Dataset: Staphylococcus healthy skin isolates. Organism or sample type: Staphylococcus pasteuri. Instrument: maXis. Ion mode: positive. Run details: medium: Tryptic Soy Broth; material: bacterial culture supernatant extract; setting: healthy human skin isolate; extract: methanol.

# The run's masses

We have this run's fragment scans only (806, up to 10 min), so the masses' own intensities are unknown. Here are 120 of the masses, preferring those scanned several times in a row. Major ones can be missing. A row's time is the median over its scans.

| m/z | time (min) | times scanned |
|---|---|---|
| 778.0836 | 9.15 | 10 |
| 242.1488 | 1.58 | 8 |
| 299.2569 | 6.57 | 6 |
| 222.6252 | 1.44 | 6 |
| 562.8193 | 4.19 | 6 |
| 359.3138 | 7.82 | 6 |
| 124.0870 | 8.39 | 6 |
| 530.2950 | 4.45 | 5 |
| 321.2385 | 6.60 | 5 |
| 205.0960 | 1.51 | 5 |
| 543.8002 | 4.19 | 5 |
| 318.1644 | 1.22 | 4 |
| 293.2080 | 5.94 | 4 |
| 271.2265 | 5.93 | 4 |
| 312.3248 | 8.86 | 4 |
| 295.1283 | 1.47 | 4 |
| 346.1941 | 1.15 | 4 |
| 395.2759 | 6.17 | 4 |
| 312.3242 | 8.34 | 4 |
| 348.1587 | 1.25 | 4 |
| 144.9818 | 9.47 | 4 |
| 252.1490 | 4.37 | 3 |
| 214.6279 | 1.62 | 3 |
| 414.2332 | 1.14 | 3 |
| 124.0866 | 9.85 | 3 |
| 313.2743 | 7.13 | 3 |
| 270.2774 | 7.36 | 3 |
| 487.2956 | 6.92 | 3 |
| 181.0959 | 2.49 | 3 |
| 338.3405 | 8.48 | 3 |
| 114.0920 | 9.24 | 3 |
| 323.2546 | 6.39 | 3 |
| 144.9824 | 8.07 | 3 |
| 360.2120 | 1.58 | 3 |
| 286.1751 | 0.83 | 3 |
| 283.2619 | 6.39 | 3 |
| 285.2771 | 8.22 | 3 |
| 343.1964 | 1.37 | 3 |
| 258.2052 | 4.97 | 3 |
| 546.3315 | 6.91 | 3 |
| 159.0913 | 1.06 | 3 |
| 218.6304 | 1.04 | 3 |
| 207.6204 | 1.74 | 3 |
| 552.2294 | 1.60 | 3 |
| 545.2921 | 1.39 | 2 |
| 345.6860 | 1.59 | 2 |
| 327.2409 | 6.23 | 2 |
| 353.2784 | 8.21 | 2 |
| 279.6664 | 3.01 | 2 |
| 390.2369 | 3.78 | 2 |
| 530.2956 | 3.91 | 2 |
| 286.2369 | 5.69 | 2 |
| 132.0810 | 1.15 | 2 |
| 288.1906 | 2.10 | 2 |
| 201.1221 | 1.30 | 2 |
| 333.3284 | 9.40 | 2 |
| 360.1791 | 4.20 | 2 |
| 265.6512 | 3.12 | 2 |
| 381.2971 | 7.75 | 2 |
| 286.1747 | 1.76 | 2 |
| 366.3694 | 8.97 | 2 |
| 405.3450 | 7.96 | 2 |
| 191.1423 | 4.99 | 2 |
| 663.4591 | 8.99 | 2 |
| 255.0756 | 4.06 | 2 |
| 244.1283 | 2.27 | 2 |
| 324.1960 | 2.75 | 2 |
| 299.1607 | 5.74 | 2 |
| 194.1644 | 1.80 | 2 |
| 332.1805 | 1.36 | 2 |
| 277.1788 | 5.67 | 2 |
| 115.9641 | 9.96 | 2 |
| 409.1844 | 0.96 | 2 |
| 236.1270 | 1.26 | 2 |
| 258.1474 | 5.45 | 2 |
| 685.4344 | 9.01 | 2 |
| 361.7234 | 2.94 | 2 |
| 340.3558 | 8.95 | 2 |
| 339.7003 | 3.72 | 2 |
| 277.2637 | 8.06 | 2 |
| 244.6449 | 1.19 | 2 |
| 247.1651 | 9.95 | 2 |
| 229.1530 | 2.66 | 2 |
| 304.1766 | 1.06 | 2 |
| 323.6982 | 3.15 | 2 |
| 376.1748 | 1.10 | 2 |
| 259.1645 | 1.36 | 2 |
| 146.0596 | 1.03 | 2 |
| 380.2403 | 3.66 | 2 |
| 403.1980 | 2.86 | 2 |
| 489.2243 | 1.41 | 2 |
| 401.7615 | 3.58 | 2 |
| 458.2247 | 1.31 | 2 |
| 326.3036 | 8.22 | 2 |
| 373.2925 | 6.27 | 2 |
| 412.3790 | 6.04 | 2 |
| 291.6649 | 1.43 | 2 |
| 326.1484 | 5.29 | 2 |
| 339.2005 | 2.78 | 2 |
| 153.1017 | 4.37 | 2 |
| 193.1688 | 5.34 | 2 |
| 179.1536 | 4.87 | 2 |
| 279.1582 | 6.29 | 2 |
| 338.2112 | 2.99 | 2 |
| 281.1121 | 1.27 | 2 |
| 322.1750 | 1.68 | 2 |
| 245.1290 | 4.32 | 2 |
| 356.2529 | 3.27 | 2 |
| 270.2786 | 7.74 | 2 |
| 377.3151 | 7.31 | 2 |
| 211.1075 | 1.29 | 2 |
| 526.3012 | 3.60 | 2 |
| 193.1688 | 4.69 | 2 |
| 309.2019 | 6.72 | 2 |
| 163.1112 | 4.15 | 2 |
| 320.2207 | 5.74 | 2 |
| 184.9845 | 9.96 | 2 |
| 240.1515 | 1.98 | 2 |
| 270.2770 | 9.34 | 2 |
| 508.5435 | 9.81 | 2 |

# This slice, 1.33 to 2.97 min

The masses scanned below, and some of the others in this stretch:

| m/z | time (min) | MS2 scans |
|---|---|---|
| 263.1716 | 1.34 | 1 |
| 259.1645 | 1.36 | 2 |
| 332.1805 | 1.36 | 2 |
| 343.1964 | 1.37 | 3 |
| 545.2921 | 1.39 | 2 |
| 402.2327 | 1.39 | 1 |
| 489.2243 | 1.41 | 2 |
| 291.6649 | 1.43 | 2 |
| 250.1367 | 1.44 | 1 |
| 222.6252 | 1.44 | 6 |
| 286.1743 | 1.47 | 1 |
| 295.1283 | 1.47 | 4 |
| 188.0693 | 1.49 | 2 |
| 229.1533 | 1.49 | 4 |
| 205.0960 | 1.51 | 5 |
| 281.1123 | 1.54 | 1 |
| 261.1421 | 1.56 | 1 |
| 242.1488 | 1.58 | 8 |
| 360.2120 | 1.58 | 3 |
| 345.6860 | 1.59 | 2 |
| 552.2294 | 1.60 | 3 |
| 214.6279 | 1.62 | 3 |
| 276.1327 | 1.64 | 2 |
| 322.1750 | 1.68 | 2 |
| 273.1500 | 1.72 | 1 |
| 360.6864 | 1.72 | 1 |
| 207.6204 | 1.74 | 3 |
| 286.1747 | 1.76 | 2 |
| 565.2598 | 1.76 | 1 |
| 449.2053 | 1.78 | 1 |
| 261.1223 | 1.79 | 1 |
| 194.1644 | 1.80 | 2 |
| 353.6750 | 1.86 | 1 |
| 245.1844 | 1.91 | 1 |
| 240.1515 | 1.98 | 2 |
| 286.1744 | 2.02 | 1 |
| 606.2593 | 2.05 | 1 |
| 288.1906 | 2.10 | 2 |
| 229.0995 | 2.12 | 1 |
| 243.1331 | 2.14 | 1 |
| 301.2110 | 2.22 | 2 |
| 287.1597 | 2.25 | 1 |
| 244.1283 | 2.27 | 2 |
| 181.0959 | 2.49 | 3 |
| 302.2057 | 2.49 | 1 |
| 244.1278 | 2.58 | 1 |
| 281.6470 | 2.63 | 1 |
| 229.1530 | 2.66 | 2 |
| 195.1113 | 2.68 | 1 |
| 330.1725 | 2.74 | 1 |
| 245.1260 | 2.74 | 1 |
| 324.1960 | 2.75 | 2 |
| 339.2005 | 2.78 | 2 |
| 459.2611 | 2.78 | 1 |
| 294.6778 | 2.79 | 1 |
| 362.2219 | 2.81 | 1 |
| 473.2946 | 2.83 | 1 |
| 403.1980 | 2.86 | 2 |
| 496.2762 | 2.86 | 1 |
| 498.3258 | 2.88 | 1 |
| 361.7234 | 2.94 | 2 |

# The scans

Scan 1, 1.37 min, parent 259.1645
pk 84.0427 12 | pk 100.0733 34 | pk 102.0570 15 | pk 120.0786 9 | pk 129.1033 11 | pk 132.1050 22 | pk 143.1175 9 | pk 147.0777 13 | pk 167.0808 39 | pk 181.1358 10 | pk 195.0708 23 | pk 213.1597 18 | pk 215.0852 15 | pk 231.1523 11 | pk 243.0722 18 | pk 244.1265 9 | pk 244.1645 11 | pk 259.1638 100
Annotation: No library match. Formula: undetermined. Neutral losses: CH2O2 to 213.1597.

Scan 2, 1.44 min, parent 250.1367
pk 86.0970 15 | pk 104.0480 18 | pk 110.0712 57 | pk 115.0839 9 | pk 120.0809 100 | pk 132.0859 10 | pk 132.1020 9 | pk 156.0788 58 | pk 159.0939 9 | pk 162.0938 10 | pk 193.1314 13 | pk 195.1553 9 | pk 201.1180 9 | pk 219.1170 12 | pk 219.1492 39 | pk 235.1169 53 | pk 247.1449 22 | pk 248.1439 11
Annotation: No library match. Tentative formulas, best first: C13H20N3S+ 0.09. Small ions: 86.0970 C5H12N+. Often a marker: 86.0970 (leucine or isoleucine immonium); isomers are possible.

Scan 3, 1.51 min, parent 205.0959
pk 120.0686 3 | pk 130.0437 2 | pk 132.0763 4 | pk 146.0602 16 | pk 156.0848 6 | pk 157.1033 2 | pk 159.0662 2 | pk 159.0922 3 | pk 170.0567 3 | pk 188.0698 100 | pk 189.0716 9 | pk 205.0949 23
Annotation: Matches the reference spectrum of Tryptophan. Formula C11H12N2O2, ion [M+H]+, structure NC(Cc1c[nH]c2ccccc12)C(=O)O. The spectrum does not separate it from O=C(O)CNCc1c[nH]c2ccccc12. Compound class: Organoheterocyclic compounds / Indoles and derivatives.
Peak assignments:
  205.0949 precursor
  188.0698 C11H10NO2+ (loss of NH3)
  159.0922 C10H11N2+ (loss of CH2O2)
  146.0602 C9H8NO+ (loss of C2H5NO)

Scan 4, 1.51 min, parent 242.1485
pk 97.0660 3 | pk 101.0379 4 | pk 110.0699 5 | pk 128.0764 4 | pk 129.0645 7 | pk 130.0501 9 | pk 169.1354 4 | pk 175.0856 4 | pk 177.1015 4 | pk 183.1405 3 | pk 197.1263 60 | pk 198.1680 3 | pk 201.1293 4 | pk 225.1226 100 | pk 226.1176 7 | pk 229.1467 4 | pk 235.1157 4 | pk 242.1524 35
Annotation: Ion formula probably C11H20N3O3+. This scan alone may not settle the call.
Peak assignments:
  242.1524 precursor
  226.1176 C10H16N3O3+ (loss of CH4)
  225.1226 C11H17N2O3+ (loss of NH3)
  197.1263 C10H17N2O2+ (loss of CH3NO)
  175.0856 C10H11N2O+
  130.0501 C5H8NO3+
  129.0645 C5H9N2O2+
  110.0699 C5H8N3+
  101.0379 C8H5+

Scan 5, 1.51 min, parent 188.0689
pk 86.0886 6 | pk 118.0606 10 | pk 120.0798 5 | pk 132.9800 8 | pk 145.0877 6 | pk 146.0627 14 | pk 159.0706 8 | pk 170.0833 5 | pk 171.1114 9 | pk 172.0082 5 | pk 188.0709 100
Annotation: Elutes with scan 3, and the two masses fit one molecule, C11H12N2O2, as [M+H]+ there and [M+H-NH3]+ here. So this ion is probably C11H10NO2+.

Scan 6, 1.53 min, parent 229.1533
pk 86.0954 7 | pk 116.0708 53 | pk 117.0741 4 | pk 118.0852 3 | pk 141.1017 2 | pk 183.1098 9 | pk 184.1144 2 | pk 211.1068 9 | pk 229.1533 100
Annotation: Ion C11H21N2O3+, likely [M+H]+ of C11H20N2O3; structure open. Likely class: Carboxylic acids and derivatives. This scan alone may not settle the call.
Peak assignments:
  229.1533 precursor
  118.0852 C5H12NO2+
  116.0708 C5H10NO2+
  86.0954 C5H12N+

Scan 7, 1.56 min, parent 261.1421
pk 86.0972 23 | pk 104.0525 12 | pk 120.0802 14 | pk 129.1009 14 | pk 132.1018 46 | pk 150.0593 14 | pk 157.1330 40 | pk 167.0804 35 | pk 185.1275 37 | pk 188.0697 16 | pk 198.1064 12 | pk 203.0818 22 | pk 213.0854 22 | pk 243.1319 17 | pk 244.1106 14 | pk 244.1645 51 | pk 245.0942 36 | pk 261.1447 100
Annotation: Ion C11H21N2O5+, likely [M+H]+ of C11H20N2O5; structure open. Likely class: Carboxylic acids and derivatives.
Peak assignments:
  261.1447 precursor
  243.1319 C11H19N2O4+ (loss of H2O)
  213.0854 C9H13N2O4+
  185.1275 C9H17N2O2+ (loss of C2H4O3)
  167.0804 C8H11N2O2+
  157.1330 C8H17N2O+
  132.1018 C6H14NO2+
  129.1009 C6H13N2O+
  120.0802 C8H10N+
  86.0972 C5H12N+

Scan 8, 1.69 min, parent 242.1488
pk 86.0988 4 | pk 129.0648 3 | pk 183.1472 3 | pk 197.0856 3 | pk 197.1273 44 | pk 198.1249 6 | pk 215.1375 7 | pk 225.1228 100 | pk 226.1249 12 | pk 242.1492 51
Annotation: Tentatively CC(C)CC1NC(=O)C(CCC(N)=O)NC1=O or a related isomer (C11H19N3O3, [M+H]+). Likely class: Carboxylic acids and derivatives.
Peak assignments:
  242.1492 precursor
  225.1228 C11H17N2O3+ (loss of NH3)
  215.1375 C10H19N2O3+ (loss of HCN)
  197.1273 C10H17N2O2+ (loss of CH3NO)

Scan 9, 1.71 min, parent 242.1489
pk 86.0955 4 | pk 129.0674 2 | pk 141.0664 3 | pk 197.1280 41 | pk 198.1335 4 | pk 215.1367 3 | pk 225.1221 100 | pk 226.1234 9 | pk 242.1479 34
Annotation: Likely CC(C)CC1NC(=O)C(CCC(N)=O)NC1=O or a close isomer (C11H19N3O3, [M+H]+). Likely class: Carboxylic acids and derivatives.
Peak assignments:
  242.1479 precursor
  225.1221 C11H17N2O3+ (loss of NH3)
  197.1280 C10H17N2O2+ (loss of CH3NO)

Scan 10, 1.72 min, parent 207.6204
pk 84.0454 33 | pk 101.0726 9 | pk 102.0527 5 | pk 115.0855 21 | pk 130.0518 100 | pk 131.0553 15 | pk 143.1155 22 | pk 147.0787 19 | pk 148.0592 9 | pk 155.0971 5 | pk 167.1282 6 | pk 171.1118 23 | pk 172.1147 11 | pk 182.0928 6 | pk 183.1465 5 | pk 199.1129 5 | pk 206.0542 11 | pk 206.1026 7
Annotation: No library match. Formula: undetermined.

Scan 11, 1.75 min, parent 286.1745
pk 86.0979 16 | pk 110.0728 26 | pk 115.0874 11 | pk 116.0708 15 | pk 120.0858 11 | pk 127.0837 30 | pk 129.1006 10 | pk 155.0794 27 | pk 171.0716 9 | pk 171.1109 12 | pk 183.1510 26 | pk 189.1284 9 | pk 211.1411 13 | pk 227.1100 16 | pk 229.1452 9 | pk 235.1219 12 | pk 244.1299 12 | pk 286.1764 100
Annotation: Ion C13H24N3O4+, likely [M+H]+ of C13H23N3O4; structure open. This scan alone may not settle the call.
Peak assignments:
  286.1764 precursor
  244.1299 C10H18N3O4+ (loss of C3H6)
  229.1452 C12H21O4+ (loss of CH3N3)
  183.1510 C10H19N2O+
  171.1109 C8H15N2O2+
  155.0794 C7H11N2O2+
  129.1006 C6H13N2O+
  116.0708 C5H10NO2+
  115.0874 C5H11N2O+
  86.0979 C5H12N+
Chance of each structure for C13H23N3O4 [M+H]+:
  CC(C)CC(N)C(=O)NCC(=O)N1CCCC1C(=O)O (17%)
  Ile-Gly-Pro, CCC(C)C(N)C(=O)NCC(=O)N1CCCC1C(=O)O (9%)
  Gly-Leu-Pro, CC(C)CC(NC(=O)CN)C(=O)N1CCCC1C(=O)O (6%)
  Gly-Ile-Pro, CCC(C)C(NC(=O)CN)C(=O)N1CCCC1C(=O)O (4%)
  other (64%)

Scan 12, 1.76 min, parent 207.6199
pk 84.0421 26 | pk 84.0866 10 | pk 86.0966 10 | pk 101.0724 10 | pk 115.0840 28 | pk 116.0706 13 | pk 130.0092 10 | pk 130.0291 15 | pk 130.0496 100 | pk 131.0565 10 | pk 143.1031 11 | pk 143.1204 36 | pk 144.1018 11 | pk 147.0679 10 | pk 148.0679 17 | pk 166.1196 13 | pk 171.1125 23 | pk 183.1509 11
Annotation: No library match. Formula: undetermined.

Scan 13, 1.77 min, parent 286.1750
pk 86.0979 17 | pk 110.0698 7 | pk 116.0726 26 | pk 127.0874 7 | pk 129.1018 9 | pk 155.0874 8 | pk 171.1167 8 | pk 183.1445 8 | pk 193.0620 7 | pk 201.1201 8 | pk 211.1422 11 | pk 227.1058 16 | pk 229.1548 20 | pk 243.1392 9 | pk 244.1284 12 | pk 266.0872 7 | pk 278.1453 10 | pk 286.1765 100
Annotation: The ion is C13H24N3O4+. This scan alone may not settle the call.

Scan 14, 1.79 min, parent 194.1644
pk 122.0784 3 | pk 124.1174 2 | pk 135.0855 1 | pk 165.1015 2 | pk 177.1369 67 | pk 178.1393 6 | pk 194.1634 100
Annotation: Ion C11H20N3+, likely [M+H]+ of C11H19N3; structure open.
Peak assignments:
  194.1634 precursor
  177.1369 C11H17N2+ (loss of NH3)

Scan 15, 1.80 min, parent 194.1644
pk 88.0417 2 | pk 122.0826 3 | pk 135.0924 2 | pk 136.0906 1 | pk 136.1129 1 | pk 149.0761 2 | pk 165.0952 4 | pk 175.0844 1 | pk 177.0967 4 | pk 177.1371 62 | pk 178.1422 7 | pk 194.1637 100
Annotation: Ion C11H20N3+, likely [M+H]+ of C11H19N3; structure open.
Peak assignments:
  194.1637 precursor
  177.1371 C11H17N2+ (loss of NH3)

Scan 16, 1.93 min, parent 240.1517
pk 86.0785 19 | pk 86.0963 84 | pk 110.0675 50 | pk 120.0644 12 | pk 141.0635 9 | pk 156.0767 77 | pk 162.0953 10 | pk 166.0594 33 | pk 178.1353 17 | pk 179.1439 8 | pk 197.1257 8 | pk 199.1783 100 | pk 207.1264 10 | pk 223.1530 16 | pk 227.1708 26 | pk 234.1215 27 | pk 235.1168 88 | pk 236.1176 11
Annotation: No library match. Formula: undetermined. Small ions: 120.0644 C4H10NO3+, 86.0963 C5H12N+. Often a marker: 86.0963 (leucine or isoleucine immonium); isomers are possible.

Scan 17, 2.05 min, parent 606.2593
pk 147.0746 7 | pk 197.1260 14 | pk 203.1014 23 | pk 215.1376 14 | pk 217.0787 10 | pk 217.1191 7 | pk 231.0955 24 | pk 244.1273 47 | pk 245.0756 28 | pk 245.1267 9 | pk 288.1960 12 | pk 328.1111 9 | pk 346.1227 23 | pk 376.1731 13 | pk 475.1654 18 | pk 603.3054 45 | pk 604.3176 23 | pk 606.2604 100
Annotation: Ion C24H40N5O13+, likely [M+H]+ of C24H39N5O13; structure open.
Peak assignments:
  606.2604 precursor
  288.1960 C18H26NO2+
  245.0756 C9H13N2O6+
  217.1191 C9H17N2O4+
  215.1376 C10H19N2O3+
  203.1014 C8H15N2O4+

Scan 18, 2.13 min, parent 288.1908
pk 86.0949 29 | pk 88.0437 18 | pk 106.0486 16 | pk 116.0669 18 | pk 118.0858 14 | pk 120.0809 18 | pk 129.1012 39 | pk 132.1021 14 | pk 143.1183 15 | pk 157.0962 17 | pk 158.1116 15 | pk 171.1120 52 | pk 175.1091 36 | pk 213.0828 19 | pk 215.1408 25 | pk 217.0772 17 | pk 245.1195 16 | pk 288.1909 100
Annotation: Ion C13H26N3O4+, likely [M+H]+ of C13H25N3O4; structure open. This scan alone may not settle the call.
Peak assignments:
  288.1909 precursor
  175.1091 C7H15N2O3+
  171.1120 C8H15N2O2+
  157.0962 C7H13N2O2+
  143.1183 C7H15N2O+
  132.1021 C6H14NO2+
  129.1012 C6H13N2O+
  120.0809 C8H10N+
  118.0858 C5H12NO2+
  106.0486 C3H8NO3+
  86.0949 C5H12N+

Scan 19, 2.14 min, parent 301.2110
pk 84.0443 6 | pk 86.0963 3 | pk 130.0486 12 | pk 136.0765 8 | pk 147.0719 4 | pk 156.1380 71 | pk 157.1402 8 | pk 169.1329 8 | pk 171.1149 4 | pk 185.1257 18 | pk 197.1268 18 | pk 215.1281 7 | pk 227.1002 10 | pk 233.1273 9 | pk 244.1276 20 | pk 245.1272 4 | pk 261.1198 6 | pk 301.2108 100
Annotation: Ion C15H29N2O4+, likely [M+H]+ of C15H28N2O4; structure open.
Peak assignments:
  301.2108 precursor
  215.1281 C11H19O4+ (loss of C4H10N2)
  197.1268 C10H17N2O2+
  171.1149 C13H15+
  169.1329 C9H17N2O+
  156.1380 C9H18NO+
  136.0765 C8H10NO+
  130.0486 C5H8NO3+
  86.0963 C5H12N+
  84.0443 C4H6NO+

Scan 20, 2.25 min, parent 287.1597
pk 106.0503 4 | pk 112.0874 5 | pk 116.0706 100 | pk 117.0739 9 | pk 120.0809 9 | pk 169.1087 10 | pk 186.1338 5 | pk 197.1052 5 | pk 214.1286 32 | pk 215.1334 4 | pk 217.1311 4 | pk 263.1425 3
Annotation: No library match. Tentative formulas, best first: C13H23N2O5+ 0.26. Small ions: 116.0706 C5H10NO2+.

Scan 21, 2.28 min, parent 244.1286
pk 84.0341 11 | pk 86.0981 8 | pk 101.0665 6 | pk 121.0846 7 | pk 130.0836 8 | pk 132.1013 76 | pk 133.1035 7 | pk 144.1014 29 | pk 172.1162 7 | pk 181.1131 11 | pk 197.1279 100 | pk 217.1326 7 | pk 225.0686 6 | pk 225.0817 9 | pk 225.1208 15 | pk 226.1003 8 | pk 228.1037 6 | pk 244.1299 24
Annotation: Ion formula probably C10H18N3O4+.

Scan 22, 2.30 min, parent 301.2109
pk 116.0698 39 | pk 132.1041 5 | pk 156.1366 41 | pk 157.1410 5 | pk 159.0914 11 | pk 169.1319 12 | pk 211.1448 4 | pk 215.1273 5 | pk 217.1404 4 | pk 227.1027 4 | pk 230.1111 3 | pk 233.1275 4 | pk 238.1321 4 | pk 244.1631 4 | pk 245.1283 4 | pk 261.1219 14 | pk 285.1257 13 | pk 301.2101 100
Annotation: Ion formula probably C15H29N2O4+.
Peak assignments:
  301.2101 precursor
  215.1273 C11H19O4+ (loss of C4H10N2)
  211.1448 C11H19N2O2+ (loss of C4H10O2)
  169.1319 C9H17N2O+
  159.0914 C10H11N2+
  156.1366 C9H18NO+
  116.0698 C5H10NO2+

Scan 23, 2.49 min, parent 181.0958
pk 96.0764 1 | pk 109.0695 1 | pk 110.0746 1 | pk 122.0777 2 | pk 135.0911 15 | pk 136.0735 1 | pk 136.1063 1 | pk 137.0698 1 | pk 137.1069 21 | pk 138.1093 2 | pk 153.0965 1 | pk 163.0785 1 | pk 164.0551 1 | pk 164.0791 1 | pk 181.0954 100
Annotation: Ion formula probably C9H13N2O2+. This scan alone may not settle the call.
Peak assignments:
  181.0954 precursor
  137.1069 C8H13N2+ (loss of CO2)
  137.0698 C7H9N2O+ (loss of C2H4O)
  135.0911 C8H11N2+ (loss of CH2O2)

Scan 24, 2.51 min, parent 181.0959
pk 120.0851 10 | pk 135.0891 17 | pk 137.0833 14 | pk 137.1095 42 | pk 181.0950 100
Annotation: The ion is C9H13N2O2+. This scan alone may not settle the call.

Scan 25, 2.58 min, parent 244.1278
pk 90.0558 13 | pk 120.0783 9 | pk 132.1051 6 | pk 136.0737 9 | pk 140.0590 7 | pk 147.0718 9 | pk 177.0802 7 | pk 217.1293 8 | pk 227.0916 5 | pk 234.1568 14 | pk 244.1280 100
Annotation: Ion formula probably C10H18N3O4+. This scan alone may not settle the call.

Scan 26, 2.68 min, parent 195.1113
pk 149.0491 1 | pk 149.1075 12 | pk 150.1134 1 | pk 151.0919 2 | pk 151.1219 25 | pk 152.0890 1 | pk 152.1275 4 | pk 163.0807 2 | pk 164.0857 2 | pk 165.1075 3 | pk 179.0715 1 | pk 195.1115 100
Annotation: Ion formula probably C10H15N2O2+. This scan alone may not settle the call.
Peak assignments:
  195.1115 precursor
  151.1219 C9H15N2+ (loss of CO2)
  149.1075 C9H13N2+ (loss of CH2O2)
Chance of each structure for C10H14N2O2 [M+H]+:
  3-ethyl-4-(1H-imidazol-5-ylmethyl)oxolan-2-one, CCC1C(=O)OCC1Cc1cnc[nH]1 (8%)
  Laccarin, CC(O)=C1C(O)=NC2C1=NCCC2C (5%)
  3-(4,5,6,7-tetrahydro-1H-benzimidazol-2-yl)propanoic acid, O=C(O)CCc1nc2c([nH]1)CCCC2 (3%)
  other (84%)

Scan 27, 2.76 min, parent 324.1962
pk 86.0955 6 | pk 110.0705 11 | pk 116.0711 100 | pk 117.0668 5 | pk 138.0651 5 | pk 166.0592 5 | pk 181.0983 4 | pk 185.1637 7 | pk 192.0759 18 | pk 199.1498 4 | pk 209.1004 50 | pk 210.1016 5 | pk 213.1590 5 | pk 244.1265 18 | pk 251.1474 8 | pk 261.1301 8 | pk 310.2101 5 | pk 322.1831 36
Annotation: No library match. Tentative formulas, best first: C18H30NO2S+ 0.13. Small ions: 116.0711 C5H10NO2+, 86.0955 C5H12N+.

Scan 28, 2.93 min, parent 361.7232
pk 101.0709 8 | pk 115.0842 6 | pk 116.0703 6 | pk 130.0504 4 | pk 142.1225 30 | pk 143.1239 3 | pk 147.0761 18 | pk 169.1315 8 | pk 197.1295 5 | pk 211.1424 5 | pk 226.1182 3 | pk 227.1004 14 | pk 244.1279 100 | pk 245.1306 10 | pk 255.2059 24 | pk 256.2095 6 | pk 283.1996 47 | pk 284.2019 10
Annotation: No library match. Formula: undetermined. Small ions: 116.0703 C5H10NO2+, 101.0709 C4H9N2O+.

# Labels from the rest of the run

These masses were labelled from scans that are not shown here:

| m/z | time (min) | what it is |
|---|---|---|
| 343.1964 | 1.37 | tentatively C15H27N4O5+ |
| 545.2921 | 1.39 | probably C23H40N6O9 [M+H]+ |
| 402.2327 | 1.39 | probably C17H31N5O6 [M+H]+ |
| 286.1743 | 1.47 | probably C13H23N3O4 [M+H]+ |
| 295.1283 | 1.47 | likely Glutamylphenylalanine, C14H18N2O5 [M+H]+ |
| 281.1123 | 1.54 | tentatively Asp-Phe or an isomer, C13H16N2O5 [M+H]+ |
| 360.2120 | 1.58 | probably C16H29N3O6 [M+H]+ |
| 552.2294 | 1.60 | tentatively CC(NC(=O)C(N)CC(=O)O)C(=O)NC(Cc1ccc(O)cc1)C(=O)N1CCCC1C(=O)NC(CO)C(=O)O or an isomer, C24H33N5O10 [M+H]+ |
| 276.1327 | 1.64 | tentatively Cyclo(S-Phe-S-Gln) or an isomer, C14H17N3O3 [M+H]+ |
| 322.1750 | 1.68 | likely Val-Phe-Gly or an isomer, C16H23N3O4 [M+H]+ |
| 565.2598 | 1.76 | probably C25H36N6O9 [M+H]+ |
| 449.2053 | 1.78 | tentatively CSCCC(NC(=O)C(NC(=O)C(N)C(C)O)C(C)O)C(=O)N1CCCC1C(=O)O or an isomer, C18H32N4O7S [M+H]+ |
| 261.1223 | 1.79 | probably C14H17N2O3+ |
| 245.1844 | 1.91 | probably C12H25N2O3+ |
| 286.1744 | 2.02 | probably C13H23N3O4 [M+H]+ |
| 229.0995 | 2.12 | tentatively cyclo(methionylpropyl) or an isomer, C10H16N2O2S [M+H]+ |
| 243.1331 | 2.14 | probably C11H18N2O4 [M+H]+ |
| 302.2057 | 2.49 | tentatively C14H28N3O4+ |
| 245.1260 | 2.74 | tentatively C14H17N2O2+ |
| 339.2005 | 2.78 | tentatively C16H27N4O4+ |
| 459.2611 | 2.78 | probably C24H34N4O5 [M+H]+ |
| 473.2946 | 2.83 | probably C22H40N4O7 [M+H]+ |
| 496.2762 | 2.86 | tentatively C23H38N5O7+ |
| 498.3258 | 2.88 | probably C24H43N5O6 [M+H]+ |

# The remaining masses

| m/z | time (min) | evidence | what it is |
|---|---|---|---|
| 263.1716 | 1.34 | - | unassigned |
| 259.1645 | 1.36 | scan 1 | unassigned |
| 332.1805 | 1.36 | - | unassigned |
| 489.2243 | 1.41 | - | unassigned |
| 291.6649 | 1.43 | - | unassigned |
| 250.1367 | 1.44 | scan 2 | unassigned |
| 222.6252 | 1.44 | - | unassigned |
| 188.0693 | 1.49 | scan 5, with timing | probably [M+H-NH3]+ of the molecule that gives 205.0960 (putatively Tryptophan or an isomer) |
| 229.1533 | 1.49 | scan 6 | probably C11H20N2O3 [M+H]+ |
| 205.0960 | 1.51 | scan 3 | putatively Tryptophan or an isomer, C11H12N2O2 [M+H]+ |
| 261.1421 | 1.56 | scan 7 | probably C11H20N2O5 [M+H]+ |
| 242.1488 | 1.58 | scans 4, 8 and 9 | likely CC(C)CC1NC(=O)C(CCC(N)=O)NC1=O or an isomer, C11H19N3O3 [M+H]+ |
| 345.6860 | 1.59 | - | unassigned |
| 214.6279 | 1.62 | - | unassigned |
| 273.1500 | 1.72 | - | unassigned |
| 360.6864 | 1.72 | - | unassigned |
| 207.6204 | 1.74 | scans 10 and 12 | unassigned |
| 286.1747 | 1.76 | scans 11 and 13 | probably C13H23N3O4 [M+H]+ |
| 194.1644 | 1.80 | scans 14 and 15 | probably C11H19N3 [M+H]+ |
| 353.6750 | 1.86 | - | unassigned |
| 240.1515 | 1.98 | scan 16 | unassigned |
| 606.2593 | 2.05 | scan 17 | probably C24H39N5O13 [M+H]+ |
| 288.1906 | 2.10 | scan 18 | probably C13H25N3O4 [M+H]+ |
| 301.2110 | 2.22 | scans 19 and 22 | probably C15H28N2O4 [M+H]+ |
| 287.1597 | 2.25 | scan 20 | unassigned |
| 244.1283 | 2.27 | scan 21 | tentatively C10H18N3O4+ |
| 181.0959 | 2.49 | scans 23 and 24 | tentatively C9H13N2O2+ |
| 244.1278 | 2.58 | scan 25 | tentatively C10H18N3O4+ |
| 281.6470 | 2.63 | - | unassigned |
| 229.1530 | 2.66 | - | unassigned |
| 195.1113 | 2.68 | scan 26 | tentatively C10H15N2O2+ |
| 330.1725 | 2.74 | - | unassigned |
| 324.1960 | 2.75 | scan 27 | unassigned |
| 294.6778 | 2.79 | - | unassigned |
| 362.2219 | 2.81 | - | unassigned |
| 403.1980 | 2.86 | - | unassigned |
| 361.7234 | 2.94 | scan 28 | unassigned |

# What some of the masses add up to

- At 1.51 min, 2 masses probably come from one molecule, putatively Tryptophan or an isomer (C11H12N2O2): 205.0960 [M+H]+ and 188.0693 [M+H-NH3]+.